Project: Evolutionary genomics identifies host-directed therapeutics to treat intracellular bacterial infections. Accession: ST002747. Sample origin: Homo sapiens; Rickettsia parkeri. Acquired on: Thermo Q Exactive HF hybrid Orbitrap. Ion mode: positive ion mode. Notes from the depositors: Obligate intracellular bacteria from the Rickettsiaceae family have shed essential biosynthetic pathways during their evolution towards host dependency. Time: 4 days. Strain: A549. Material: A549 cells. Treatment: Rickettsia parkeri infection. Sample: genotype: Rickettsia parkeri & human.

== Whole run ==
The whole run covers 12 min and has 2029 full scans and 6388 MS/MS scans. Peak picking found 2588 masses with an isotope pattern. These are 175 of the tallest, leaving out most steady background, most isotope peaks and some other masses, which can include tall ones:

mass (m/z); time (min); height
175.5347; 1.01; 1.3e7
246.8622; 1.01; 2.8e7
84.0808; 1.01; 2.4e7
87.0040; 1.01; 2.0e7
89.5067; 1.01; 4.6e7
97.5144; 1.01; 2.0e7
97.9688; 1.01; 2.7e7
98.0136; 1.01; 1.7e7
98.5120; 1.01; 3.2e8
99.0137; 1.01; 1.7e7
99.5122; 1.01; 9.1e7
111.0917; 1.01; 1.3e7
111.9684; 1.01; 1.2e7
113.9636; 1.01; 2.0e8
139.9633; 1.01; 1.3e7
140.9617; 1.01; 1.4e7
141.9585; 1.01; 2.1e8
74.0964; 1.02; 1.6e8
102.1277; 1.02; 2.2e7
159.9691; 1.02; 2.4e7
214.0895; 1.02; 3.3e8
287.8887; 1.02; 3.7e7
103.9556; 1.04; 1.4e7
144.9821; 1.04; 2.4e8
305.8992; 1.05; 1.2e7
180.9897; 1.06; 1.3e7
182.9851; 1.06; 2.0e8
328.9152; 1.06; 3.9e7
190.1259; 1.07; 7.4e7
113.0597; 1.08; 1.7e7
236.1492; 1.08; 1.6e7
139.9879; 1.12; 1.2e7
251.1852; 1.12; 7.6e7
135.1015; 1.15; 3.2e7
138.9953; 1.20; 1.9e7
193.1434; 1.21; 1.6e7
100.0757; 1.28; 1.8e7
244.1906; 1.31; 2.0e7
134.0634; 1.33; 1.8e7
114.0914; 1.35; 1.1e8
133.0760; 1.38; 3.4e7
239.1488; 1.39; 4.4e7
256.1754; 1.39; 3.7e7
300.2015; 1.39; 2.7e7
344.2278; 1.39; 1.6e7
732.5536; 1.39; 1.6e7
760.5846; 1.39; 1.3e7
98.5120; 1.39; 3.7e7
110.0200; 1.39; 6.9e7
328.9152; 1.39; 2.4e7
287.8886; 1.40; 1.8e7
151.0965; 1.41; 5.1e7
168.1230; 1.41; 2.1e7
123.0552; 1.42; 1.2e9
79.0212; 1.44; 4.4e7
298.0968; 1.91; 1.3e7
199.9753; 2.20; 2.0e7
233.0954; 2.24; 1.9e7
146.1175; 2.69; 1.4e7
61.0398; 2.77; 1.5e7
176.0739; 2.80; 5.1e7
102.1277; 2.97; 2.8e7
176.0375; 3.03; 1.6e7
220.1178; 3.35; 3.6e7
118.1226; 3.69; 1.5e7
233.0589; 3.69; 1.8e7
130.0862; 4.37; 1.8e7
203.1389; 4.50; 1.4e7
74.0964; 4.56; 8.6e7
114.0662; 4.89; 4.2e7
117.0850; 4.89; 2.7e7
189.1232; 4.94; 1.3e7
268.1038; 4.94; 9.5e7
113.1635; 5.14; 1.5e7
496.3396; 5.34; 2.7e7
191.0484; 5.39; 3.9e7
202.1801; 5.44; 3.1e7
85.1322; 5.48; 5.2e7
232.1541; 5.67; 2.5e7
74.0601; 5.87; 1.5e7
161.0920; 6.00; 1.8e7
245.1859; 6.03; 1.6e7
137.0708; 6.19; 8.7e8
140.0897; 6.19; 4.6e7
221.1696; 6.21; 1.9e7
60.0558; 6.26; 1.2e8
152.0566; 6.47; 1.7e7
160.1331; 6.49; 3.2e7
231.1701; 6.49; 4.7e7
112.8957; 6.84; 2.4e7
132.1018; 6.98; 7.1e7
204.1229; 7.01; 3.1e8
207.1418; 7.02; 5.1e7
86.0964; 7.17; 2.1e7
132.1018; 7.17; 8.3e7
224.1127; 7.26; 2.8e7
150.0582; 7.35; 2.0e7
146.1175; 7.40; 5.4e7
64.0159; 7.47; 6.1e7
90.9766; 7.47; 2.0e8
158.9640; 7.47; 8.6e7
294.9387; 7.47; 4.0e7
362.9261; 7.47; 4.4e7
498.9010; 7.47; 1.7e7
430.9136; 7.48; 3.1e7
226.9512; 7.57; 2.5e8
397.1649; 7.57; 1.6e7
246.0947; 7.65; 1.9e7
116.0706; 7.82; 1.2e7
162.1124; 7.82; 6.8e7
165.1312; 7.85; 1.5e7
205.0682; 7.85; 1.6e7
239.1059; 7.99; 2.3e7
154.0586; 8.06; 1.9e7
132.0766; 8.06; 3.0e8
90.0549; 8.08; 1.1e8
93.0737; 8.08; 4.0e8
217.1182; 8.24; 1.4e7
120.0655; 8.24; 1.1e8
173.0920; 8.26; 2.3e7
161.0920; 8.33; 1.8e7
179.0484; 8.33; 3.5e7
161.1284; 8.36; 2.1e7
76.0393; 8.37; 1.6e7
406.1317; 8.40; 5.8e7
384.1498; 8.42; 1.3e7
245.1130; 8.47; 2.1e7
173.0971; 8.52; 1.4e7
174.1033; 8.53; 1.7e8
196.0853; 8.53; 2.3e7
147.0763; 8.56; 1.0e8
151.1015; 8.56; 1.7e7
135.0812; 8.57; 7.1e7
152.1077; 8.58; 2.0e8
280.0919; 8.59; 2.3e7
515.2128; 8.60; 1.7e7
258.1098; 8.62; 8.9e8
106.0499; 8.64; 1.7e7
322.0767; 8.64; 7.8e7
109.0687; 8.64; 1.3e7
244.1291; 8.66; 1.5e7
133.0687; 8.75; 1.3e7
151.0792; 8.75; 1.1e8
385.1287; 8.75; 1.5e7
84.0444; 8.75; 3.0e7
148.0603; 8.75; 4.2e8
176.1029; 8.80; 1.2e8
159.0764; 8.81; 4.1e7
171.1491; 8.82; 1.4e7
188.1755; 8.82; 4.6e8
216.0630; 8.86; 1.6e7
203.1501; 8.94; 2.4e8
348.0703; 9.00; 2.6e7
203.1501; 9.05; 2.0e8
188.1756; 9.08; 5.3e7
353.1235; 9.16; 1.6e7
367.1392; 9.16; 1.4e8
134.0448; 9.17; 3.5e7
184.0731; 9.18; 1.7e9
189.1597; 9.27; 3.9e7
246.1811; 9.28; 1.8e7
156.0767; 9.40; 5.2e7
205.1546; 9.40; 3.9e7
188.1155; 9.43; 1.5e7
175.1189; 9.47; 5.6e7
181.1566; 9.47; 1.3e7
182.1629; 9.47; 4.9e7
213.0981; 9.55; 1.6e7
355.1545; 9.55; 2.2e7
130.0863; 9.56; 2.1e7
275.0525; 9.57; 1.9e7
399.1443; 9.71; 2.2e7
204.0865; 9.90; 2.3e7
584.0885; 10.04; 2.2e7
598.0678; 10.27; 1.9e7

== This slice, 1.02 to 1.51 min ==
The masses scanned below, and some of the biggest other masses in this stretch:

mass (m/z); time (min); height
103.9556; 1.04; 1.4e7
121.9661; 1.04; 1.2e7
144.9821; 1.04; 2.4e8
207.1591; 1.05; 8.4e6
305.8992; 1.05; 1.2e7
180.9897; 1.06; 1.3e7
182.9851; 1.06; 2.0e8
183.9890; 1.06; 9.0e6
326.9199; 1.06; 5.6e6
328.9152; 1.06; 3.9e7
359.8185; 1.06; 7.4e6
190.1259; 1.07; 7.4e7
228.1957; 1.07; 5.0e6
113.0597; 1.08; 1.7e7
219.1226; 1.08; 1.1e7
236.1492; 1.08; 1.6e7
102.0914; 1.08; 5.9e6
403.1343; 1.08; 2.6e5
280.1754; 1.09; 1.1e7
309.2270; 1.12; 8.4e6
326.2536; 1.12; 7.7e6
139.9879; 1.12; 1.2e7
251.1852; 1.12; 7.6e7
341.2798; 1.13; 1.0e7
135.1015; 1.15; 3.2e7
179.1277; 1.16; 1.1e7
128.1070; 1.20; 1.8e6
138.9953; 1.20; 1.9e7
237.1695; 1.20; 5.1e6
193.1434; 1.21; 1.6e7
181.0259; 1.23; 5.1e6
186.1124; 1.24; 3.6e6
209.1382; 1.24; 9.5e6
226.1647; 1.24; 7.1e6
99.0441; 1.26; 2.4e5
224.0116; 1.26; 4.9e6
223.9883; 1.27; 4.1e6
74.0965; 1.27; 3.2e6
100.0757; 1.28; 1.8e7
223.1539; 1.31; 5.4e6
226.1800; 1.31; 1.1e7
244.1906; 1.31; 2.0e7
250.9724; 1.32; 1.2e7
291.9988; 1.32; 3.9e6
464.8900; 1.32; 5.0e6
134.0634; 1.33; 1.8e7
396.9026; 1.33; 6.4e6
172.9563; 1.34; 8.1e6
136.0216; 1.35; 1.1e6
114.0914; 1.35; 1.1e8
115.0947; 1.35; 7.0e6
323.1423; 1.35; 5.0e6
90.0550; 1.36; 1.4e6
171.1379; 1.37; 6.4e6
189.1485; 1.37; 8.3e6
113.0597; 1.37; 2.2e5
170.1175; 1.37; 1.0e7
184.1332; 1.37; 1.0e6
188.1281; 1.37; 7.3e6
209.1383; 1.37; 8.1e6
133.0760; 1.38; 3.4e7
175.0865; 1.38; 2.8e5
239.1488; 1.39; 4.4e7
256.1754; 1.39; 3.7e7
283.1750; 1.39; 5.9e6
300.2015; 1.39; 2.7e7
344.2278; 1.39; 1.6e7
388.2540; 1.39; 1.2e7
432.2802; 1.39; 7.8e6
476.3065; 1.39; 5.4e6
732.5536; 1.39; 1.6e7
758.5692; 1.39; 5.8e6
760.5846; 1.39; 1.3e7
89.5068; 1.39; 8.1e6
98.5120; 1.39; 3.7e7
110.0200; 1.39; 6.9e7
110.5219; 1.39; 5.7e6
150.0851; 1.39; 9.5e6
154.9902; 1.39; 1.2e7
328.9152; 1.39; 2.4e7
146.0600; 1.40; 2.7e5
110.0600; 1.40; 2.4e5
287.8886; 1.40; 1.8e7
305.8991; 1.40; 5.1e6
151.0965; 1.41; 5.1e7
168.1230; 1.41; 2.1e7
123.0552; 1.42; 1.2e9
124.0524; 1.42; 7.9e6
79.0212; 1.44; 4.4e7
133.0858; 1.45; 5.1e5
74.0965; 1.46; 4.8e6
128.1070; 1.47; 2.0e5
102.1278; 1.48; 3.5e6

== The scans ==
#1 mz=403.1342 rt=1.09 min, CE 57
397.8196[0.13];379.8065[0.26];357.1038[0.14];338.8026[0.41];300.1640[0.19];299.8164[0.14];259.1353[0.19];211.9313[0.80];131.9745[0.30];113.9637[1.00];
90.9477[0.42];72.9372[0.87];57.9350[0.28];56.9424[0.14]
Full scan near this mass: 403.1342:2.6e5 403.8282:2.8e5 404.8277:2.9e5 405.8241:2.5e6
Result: Reads as iron adduct ion (FeC16H31N2O4S+). (p = 0.71)

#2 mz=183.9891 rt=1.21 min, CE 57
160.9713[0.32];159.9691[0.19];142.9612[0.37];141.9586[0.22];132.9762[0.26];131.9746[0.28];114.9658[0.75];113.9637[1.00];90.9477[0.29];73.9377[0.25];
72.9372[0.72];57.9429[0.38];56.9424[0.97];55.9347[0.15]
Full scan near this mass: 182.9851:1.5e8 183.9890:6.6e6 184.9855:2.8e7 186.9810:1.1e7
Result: Likely inorganic or metal-containing ion. (p = 0.80)

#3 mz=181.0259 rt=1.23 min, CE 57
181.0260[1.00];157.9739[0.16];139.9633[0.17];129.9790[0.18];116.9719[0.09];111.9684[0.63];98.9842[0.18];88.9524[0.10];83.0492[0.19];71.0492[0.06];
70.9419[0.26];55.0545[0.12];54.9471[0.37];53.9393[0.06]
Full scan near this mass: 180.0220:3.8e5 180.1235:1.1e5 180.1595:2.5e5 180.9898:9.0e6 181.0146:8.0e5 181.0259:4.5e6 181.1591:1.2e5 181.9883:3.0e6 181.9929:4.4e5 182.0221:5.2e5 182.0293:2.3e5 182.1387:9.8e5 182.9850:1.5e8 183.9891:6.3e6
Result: Likely inorganic or metal-containing ion. (p = 0.80) The spectrum may be mixed.

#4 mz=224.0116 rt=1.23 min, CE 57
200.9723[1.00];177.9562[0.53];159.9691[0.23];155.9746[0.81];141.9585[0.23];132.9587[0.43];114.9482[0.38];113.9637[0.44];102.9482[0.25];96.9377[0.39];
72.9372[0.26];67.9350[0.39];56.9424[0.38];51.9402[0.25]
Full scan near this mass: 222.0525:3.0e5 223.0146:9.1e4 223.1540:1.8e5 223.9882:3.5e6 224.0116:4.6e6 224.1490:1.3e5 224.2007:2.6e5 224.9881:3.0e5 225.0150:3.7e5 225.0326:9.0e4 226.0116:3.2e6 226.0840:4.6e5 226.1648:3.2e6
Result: Likely inorganic or metal-containing ion. (p = 0.80)

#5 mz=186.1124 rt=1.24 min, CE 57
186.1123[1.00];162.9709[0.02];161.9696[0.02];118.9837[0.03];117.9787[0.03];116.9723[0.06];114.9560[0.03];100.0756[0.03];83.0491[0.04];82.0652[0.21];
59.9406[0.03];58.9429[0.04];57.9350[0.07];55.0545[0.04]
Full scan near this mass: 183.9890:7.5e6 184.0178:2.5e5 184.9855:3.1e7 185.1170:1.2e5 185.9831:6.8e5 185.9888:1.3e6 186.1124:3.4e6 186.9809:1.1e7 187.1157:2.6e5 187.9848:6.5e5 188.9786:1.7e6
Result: Likely formula C9H15NO3 ([M+H]+, ion C9H16NO3+).

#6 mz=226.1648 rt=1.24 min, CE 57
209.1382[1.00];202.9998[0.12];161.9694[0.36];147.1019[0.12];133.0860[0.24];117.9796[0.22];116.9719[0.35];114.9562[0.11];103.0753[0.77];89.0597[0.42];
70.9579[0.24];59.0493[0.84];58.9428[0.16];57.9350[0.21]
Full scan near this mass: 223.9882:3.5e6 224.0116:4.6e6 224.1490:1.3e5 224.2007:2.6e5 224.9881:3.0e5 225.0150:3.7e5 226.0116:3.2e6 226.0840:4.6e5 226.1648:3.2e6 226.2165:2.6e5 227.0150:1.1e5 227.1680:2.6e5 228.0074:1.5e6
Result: Likely COCCOCCOCCOCCO (C9H20O5, [M+NH4]+). (p = 0.79) The spectrum may be mixed.
Candidates for C9H20O5 [M+NH4]+, with the chance of each: COCCOCCOCCOCCO 0.79; none of these 0.21
Assigned peaks: m/z 209.1382 C9H21O5+ (loss of NH3); m/z 147.1019 C7H15O3+ from *CCOCCOCCOC; m/z 133.0860 C6H13O3+; m/z 103.0753 C5H11O2+ from *CCOCCOC; m/z 89.0597 C4H9O2+; m/z 59.0493 C3H7O+

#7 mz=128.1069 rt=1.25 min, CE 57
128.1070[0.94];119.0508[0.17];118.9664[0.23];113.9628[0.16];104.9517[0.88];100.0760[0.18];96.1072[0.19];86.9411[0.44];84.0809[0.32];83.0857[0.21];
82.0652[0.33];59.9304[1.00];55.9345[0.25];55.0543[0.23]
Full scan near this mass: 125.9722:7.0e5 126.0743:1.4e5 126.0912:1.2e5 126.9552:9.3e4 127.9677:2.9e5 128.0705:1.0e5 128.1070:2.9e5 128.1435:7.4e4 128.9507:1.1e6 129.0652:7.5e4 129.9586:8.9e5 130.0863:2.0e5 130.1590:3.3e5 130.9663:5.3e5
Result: The ion is C7H14NO+. Some main peaks are unassigned, so the spectrum may be mixed. The spectrum may be mixed.

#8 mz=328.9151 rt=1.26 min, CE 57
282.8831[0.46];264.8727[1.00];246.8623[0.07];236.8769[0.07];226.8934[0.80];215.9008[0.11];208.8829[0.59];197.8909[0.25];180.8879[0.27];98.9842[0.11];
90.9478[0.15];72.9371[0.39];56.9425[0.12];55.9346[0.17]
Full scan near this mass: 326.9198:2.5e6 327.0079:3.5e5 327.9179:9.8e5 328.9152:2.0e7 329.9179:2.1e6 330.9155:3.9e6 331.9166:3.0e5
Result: Likely inorganic or metal-containing ion. (p = 0.80)

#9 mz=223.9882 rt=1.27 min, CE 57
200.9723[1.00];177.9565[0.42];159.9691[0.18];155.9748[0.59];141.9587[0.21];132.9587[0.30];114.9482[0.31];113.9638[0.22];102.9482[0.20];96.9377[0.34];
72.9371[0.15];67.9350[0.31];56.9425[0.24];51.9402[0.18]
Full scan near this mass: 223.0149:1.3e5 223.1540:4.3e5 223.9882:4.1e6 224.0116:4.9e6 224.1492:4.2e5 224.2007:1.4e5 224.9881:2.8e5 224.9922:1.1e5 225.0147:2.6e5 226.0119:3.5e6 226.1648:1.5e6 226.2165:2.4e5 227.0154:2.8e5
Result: Likely inorganic or metal-containing ion. (p = 0.80) The spectrum may be mixed.

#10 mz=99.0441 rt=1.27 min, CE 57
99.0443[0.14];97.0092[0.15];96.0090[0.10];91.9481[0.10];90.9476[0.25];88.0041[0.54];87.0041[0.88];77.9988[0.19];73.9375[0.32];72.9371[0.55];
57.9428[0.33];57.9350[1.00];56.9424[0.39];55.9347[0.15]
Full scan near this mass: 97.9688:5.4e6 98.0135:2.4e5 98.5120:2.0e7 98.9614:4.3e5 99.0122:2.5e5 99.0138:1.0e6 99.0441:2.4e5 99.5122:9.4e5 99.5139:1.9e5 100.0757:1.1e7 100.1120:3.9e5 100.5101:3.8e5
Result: Likely inorganic or metal-containing ion. A better scan would help confirm this. (p = 0.78) The spectrum may be mixed.

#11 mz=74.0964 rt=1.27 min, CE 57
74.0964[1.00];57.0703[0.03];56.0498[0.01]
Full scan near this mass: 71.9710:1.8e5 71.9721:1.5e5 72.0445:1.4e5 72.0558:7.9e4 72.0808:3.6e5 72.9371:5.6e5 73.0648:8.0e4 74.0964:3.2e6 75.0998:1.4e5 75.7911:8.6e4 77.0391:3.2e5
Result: The ion is C4H12N+. (p = 1.00).
Assigned peaks: m/z 74.0964 C4H12N+ (precursor); m/z 57.0703 C4H9+ (loss of NH3)

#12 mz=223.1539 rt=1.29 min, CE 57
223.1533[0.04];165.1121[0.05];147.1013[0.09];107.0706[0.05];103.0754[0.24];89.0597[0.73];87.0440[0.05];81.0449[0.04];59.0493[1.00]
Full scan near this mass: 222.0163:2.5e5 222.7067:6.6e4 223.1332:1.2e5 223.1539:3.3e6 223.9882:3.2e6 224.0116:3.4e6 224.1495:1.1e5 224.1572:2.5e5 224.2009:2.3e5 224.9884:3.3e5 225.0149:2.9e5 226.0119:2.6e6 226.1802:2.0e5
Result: [M+H]+ of C10H22O5; probably Tetraglyme, COCCOCCOCCOCCOC or a near isomer. (p = 0.73).
Candidates for C10H22O5 [M+H]+, with the chance of each: Tetraglyme, COCCOCCOCCOCCOC 0.39; CC(O)COC(C)COCCOCCO (in silico) 0.04; none of these 0.57
Assigned peaks: m/z 223.1533 C10H23O5+ (precursor); m/z 165.1121 C7H17O4+ (loss of C3H6O); m/z 147.1013 C7H15O3+ (loss of C3H8O2); m/z 107.0706 C4H11O3+; m/z 103.0754 C5H11O2+; m/z 89.0597 C4H9O2+; m/z 87.0440 C4H7O2+; m/z 59.0493 C3H7O+

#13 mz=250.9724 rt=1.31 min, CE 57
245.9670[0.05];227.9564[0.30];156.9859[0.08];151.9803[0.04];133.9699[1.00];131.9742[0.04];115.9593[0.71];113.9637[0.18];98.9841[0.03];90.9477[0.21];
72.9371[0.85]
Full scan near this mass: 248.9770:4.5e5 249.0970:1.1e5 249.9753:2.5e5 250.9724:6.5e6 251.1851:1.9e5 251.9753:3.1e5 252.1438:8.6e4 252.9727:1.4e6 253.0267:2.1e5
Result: Likely inorganic or metal-containing ion. (p = 0.80)

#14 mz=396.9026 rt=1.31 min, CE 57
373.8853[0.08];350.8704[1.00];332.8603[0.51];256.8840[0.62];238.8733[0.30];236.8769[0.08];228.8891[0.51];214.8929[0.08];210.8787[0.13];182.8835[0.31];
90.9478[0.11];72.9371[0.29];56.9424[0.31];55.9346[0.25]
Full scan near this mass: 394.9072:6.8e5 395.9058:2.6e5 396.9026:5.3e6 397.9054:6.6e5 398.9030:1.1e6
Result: Likely inorganic or metal-containing ion. (p = 0.80)

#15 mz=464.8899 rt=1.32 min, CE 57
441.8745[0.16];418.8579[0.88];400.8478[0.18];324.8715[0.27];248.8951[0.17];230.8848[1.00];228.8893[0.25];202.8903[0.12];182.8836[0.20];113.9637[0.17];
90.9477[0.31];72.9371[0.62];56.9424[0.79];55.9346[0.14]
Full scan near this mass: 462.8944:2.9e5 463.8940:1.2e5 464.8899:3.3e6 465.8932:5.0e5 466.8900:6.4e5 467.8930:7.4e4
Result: Likely inorganic or metal-containing ion. (p = 0.80)

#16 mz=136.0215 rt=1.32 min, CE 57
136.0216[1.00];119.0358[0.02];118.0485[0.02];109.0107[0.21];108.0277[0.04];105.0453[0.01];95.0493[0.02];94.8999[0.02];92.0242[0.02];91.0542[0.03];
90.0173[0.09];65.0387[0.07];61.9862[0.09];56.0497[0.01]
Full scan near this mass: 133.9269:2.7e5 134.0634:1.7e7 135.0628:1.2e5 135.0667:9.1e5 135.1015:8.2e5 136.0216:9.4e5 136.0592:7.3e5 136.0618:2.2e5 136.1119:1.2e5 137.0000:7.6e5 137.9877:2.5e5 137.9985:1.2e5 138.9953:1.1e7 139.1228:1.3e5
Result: Ion formula probably C7H6NS+. The spectrum may be mixed.

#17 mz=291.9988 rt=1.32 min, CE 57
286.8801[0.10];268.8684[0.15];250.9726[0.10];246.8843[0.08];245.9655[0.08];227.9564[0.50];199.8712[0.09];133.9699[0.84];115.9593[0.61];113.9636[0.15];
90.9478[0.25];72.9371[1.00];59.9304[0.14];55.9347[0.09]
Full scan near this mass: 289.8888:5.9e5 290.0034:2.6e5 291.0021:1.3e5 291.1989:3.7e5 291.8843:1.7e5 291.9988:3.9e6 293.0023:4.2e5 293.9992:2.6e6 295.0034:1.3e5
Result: Likely inorganic or metal-containing ion. (p = 0.80)

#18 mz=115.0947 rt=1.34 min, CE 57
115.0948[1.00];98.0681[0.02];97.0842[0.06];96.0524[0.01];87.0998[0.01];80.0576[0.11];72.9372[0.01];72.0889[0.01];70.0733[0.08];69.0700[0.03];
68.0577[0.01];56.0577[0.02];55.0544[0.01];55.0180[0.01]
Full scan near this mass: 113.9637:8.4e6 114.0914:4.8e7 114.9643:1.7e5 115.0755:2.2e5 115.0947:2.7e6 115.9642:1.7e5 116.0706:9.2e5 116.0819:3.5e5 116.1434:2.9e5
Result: The ion is C6H12NO+. What was isolated is the M+1 isotope of that ion.

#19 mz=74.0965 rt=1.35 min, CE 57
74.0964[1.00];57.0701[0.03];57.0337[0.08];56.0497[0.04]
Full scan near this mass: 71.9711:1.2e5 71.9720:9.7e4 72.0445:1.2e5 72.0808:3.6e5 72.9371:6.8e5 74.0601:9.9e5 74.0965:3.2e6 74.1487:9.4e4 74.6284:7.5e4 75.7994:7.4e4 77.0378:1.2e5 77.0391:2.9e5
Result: Ion formula probably C4H12N+.

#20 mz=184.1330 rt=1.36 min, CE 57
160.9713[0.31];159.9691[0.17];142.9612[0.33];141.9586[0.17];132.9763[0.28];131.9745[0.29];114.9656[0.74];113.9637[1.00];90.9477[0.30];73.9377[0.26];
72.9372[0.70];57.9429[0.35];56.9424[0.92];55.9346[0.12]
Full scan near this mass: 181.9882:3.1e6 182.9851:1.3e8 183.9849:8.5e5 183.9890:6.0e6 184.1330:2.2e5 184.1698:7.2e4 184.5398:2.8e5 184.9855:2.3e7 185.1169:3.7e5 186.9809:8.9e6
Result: Likely inorganic or metal-containing ion. (p = 0.80) The spectrum may be mixed.

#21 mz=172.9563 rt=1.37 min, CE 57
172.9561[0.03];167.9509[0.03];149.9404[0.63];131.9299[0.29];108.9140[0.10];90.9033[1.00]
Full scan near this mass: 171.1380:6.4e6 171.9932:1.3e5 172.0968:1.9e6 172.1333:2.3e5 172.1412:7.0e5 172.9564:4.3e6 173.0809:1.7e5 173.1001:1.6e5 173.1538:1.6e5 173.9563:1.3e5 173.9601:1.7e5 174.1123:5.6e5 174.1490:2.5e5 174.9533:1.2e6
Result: Likely inorganic or metal-containing ion. (p = 0.80)

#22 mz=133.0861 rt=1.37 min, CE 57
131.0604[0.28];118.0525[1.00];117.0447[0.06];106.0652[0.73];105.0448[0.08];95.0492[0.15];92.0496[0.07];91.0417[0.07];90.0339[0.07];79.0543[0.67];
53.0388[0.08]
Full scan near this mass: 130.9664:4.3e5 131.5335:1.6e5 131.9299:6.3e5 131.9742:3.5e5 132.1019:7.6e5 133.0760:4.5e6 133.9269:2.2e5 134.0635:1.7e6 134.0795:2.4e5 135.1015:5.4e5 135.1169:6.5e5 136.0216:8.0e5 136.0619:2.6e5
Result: The ion is C6H13O3+. Possibly formed in the source. The spectrum may be mixed.

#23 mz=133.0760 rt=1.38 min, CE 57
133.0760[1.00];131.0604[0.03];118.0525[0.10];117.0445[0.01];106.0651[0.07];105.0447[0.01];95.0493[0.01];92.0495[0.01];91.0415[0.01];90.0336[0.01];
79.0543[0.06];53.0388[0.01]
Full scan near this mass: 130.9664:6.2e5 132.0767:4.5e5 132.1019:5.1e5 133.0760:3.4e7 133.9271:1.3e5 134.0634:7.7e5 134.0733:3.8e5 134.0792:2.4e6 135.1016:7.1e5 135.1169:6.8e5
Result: Likely 5-Methylbenzimidazole, Cc1ccc2nc[nH]c2c1 (C8H8N2, [M+H]+). (p = 0.71).
Candidates for C8H8N2 [M+H]+, with the chance of each: 5-Methylbenzimidazole, Cc1ccc2nc[nH]c2c1 0.71; 4-methyl-1H-benzimidazole, Cc1cccc2[nH]cnc12 0.08; none of these 0.21
Assigned peaks: m/z 133.0760 C8H9N2+ (precursor); m/z 118.0525 C7H6N2+•; m/z 117.0445 C7H5N2+ (loss of CH4); m/z 106.0651 C7H8N+ (loss of HCN); m/z 105.0447 C6H5N2+ (loss of C2H4); m/z 92.0495 C6H6N+ (loss of C2H3N); m/z 90.0336 C6H4N+ (loss of C2H5N); m/z 79.0543 C6H7+ (loss of C2H2N2); m/z 53.0388 C4H5+ (loss of C4H4N2)

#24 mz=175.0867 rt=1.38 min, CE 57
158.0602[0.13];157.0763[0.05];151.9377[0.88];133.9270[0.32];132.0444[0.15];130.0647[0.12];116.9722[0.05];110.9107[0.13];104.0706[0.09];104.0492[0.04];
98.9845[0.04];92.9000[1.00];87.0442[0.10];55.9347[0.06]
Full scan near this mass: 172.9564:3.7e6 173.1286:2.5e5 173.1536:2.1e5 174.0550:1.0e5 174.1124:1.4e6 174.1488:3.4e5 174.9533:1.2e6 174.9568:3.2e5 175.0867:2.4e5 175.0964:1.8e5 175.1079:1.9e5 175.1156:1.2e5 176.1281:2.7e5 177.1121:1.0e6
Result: The ion is C10H11N2O+. A better scan would help confirm this. Some main peaks are unassigned, so the spectrum may be mixed. The spectrum may be mixed.

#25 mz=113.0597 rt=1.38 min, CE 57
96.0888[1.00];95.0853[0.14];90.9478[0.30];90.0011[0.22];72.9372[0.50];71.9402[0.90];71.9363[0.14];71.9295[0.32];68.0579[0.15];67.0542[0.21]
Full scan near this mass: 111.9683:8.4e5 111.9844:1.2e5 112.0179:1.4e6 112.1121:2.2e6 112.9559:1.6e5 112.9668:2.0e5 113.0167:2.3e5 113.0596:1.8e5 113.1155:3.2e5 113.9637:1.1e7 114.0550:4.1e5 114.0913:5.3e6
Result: Ion formula probably C6H9O2+. Some main peaks are unassigned, so the spectrum may be mixed. The spectrum may be mixed.

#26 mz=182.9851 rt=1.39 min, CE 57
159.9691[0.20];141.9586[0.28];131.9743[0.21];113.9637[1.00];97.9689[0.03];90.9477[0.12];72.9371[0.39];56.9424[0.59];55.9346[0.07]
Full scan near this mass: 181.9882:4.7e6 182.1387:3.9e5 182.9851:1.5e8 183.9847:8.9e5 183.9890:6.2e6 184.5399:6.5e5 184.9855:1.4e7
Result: Likely inorganic or metal-containing ion. (p = 0.80)

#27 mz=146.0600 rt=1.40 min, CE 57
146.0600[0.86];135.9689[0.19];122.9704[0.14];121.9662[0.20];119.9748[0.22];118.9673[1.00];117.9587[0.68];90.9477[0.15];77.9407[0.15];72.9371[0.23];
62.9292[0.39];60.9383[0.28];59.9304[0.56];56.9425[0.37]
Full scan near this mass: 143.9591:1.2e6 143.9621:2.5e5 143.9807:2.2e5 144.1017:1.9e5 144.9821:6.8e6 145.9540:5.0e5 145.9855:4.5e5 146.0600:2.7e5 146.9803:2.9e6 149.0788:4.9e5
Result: Ion formula probably C9H8NO+. This spectrum alone may not be enough to confirm it. Some main peaks are unassigned, so the spectrum may be mixed. The spectrum may be mixed.

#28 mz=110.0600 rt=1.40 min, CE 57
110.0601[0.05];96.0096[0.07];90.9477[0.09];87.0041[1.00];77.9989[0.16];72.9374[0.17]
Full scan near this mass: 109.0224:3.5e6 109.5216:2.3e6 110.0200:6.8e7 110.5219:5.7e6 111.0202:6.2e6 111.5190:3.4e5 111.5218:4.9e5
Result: Ion formula probably C6H8NO+. Some main peaks are unassigned, so the spectrum may be mixed. The spectrum may be mixed.

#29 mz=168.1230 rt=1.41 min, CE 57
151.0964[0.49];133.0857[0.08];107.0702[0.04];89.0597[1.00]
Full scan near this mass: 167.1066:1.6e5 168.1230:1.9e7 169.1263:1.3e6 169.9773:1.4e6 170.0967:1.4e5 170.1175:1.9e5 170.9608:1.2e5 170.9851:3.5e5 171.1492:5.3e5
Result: Likely Triethylene glycol, OCCOCCOCCO (C6H14O4, [M+NH4]+). (p = 0.81).
Candidates for C6H14O4 [M+NH4]+, with the chance of each: Triethylene glycol, OCCOCCOCCO 0.81; none of these 0.19
Assigned peaks: m/z 151.0964 C6H15O4+ (loss of NH3); m/z 133.0857 C6H13O3+ (loss of H2O + NH3); m/z 89.0597 C4H9O2+ from *CCOCCO

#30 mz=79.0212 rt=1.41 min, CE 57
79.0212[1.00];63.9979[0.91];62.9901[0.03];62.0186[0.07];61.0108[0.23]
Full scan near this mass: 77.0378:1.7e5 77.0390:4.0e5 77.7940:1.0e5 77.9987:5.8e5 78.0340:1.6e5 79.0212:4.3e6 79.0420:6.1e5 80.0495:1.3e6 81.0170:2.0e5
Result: C2H6OS, seen as [M+H]+; assigned to Dimethyl sulfoxide, C[S+](C)[O-]. (p = 0.90).
Candidates for C2H6OS [M+H]+, with the chance of each: Dimethyl sulfoxide, C[S+](C)[O-] 0.90; none of these 0.10
Assigned peaks: m/z 79.0212 C2H7OS+ (precursor); m/z 61.0108 C2H5S+ (loss of H2O)

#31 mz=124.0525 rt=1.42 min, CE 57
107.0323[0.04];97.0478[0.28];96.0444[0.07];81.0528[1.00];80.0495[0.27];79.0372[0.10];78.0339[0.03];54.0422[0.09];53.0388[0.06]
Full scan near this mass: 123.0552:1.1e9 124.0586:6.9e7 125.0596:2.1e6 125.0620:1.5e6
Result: Low-mass fragments fit 96.0444 C5H6NO+, 80.0495 C5H6N+, 53.0388 C4H5+. The spectrum may be mixed.

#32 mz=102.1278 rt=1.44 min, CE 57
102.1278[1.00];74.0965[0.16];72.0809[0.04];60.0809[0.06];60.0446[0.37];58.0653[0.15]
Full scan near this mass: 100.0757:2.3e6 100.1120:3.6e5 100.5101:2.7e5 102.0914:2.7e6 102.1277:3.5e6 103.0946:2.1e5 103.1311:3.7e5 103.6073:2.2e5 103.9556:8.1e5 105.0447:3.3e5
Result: Likely formula C6H15N ([M+H]+, ion C6H16N+). (p = 0.72).
Candidates for C6H15N [M+H]+, with the chance of each: Dipropylamine, CCCNCCC 0.39; Triethylamine, CCN(CC)CC 0.06; none of these 0.55
Assigned peaks: m/z 102.1278 C6H16N+ (precursor); m/z 74.0965 C4H12N+ (loss of C2H4); m/z 72.0809 C4H10N+ (loss of C2H6); m/z 60.0809 C3H10N+ (loss of C3H6); m/z 58.0653 C3H8N+ (loss of C3H8)

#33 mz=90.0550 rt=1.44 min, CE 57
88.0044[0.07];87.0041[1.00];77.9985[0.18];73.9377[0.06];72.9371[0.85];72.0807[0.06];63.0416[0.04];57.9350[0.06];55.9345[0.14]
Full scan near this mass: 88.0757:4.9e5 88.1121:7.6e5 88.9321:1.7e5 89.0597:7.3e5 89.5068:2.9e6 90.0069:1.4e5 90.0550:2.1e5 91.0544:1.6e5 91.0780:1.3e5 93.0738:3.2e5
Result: The ion is C3H8NO2+. Some main peaks are unassigned, so the spectrum may be mixed.

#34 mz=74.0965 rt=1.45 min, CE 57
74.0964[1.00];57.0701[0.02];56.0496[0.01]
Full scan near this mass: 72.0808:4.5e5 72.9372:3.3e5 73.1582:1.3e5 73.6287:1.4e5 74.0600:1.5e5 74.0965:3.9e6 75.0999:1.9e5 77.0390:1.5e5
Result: The ion is C4H12N+. Possibly formed in the source. (p = 1.00).
Assigned peaks: m/z 74.0964 C4H12N+ (precursor); m/z 57.0701 C4H9+ (loss of NH3)

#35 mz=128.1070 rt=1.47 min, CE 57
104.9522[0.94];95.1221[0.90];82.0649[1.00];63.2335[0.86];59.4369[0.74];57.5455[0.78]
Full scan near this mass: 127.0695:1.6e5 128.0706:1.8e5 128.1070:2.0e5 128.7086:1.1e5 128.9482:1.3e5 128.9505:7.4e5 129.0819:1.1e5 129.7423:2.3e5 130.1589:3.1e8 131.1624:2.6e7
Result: The ion is C7H14NO+. Some main peaks are unassigned, so the spectrum may be mixed.

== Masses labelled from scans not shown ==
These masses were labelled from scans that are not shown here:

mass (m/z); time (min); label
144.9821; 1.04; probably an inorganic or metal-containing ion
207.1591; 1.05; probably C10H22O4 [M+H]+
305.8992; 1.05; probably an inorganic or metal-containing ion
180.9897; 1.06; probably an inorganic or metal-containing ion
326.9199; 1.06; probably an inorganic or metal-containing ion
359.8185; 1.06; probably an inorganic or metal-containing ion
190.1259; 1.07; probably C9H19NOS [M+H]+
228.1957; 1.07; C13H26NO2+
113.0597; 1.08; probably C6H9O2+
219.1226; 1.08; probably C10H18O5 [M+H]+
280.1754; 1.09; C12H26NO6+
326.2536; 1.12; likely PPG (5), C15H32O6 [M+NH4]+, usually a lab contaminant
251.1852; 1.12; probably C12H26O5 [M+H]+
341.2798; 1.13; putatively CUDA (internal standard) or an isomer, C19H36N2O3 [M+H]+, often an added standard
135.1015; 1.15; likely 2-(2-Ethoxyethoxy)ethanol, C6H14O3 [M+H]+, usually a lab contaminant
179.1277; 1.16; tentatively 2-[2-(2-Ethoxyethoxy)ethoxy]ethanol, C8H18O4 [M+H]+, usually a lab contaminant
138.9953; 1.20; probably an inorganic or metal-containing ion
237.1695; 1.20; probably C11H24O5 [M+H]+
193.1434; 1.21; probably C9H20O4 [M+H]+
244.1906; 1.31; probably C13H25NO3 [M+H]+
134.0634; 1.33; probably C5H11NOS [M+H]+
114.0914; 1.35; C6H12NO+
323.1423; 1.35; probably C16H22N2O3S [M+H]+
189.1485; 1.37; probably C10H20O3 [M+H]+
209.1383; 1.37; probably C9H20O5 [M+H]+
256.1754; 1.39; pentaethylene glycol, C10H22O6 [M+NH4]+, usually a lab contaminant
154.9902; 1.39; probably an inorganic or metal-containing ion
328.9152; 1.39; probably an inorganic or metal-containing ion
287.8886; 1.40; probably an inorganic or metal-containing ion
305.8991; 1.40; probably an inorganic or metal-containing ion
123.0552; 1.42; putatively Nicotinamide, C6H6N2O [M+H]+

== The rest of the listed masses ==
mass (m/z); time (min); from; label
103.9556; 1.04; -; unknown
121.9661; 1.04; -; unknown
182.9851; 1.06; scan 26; probably an inorganic or metal-containing ion
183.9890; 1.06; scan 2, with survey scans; probably an isotope peak of 182.9851
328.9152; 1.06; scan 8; probably an inorganic or metal-containing ion
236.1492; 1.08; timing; probably [M+NH4]+ of the molecule that gives 219.1226 (C10H18O5)
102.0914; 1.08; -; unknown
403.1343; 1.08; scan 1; probably an iron adduct ion
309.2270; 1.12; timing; probably [M+H]+ of the molecule that gives 326.2536 (likely PPG (5)), usually a lab contaminant
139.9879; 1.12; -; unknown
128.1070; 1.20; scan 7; probably C7H14NO+ (the spectrum may be mixed)
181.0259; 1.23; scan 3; probably an inorganic or metal-containing ion
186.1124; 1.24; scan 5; probably C9H15NO3 [M+H]+
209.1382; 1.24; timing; probably [M+H]+ of the molecule that gives 226.1647 (likely COCCOCCOCCOCCO), usually a lab contaminant
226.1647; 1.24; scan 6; likely COCCOCCOCCOCCO, C9H20O5 [M+NH4]+ (the spectrum may be mixed), usually a lab contaminant
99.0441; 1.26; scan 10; probably an inorganic or metal-containing ion
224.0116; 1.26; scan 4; probably an inorganic or metal-containing ion
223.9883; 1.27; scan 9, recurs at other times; probably an inorganic or metal-containing ion (perhaps background, or a peak's tail)
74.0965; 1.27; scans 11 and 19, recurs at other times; C4H12N+ (perhaps background, or a peak's tail)
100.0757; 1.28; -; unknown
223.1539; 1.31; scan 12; likely Tetraglyme or an isomer, C10H22O5 [M+H]+, usually a lab contaminant
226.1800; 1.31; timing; probably [M+H-H2O]+ of the molecule that gives 244.1906 (C13H25NO3)
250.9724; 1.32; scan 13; probably an inorganic or metal-containing ion
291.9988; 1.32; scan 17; probably an inorganic or metal-containing ion
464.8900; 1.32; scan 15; probably an inorganic or metal-containing ion
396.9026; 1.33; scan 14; probably an inorganic or metal-containing ion
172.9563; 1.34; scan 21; probably an inorganic or metal-containing ion
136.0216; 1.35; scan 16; tentatively C7H6NS+ (the spectrum may be mixed)
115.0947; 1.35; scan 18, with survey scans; probably an isotope peak of 114.0914
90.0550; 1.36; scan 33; probably C3H8NO2+ (the spectrum may be mixed)
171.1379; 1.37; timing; probably [M+H-H2O]+ of the molecule that gives 189.1485 (C10H20O3)
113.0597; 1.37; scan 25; tentatively C6H9O2+ (the spectrum may be mixed)
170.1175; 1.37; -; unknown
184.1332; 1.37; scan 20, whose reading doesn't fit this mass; unknown
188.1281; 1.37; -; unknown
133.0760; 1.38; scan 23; likely 5-Methylbenzimidazole, C8H8N2 [M+H]+
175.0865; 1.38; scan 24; probably C10H11N2O+ (the spectrum may be mixed)
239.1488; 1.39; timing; probably [M+H]+ of the molecule that gives 256.1754 (pentaethylene glycol), usually a lab contaminant
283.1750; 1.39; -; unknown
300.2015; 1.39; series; likely an ethoxylated polymer, one of a series 44.026 Da apart in neutral mass
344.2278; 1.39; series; likely an ethoxylated polymer, one of a series 44.026 Da apart in neutral mass
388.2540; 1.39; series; likely an ethoxylated polymer, one of a series 44.026 Da apart in neutral mass
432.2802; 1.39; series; likely an ethoxylated polymer, one of a series 44.026 Da apart in neutral mass
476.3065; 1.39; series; likely an ethoxylated polymer, one of a series 44.026 Da apart in neutral mass
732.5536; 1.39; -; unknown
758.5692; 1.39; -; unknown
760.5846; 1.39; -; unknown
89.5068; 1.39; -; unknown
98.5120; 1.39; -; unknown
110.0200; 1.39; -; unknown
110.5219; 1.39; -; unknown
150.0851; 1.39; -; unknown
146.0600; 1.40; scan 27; tentatively C9H8NO+ (the spectrum may be mixed)
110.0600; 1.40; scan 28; tentatively C6H8NO+ (the spectrum may be mixed)
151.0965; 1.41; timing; probably [M+H]+ of the molecule that gives 168.1230 (likely Triethylene glycol), usually a lab contaminant
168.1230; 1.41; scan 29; likely Triethylene glycol, C6H14O4 [M+NH4]+, usually a lab contaminant
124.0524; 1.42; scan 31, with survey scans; probably an isotope peak of 123.0552
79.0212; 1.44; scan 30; Dimethyl sulfoxide, C2H6OS [M+H]+, usually a lab contaminant
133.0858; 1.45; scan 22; probably C6H13O3+ (the spectrum may be mixed)
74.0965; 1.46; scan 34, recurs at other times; C4H12N+ (perhaps background, or a peak's tail)
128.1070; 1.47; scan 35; probably C7H14NO+ (the spectrum may be mixed)
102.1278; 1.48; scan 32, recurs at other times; probably C6H15N [M+H]+ (perhaps background, or a peak's tail)

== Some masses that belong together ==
- At 1.08 min, 2 masses probably come from one molecule, C10H18O5: 219.1226 [M+H]+ and 236.1492 [M+NH4]+.
- At 1.12 min, 2 masses probably come from one molecule, likely PPG (5) (C15H32O6), usually a lab contaminant: 326.2536 [M+NH4]+ and 309.2270 [M+H]+.
- At 1.24 min, 2 masses probably come from one molecule, likely COCCOCCOCCOCCO (C9H20O5), usually a lab contaminant: 226.1647 [M+NH4]+ and 209.1382 [M+H]+.
- At 1.31 min, 2 masses probably come from one molecule, C13H25NO3: 244.1906 [M+H]+ and 226.1800 [M+H-H2O]+.
- At 1.37 min, 2 masses probably come from one molecule, C10H20O3: 189.1485 [M+H]+ and 171.1379 [M+H-H2O]+.
- At 1.39 min, 2 masses probably come from one molecule, pentaethylene glycol (C10H22O6), usually a lab contaminant: 256.1754 [M+NH4]+ and 239.1488 [M+H]+.
- At 1.41 min, 2 masses probably come from one molecule, likely Triethylene glycol (C6H14O4), usually a lab contaminant: 168.1230 [M+NH4]+ and 151.0965 [M+H]+.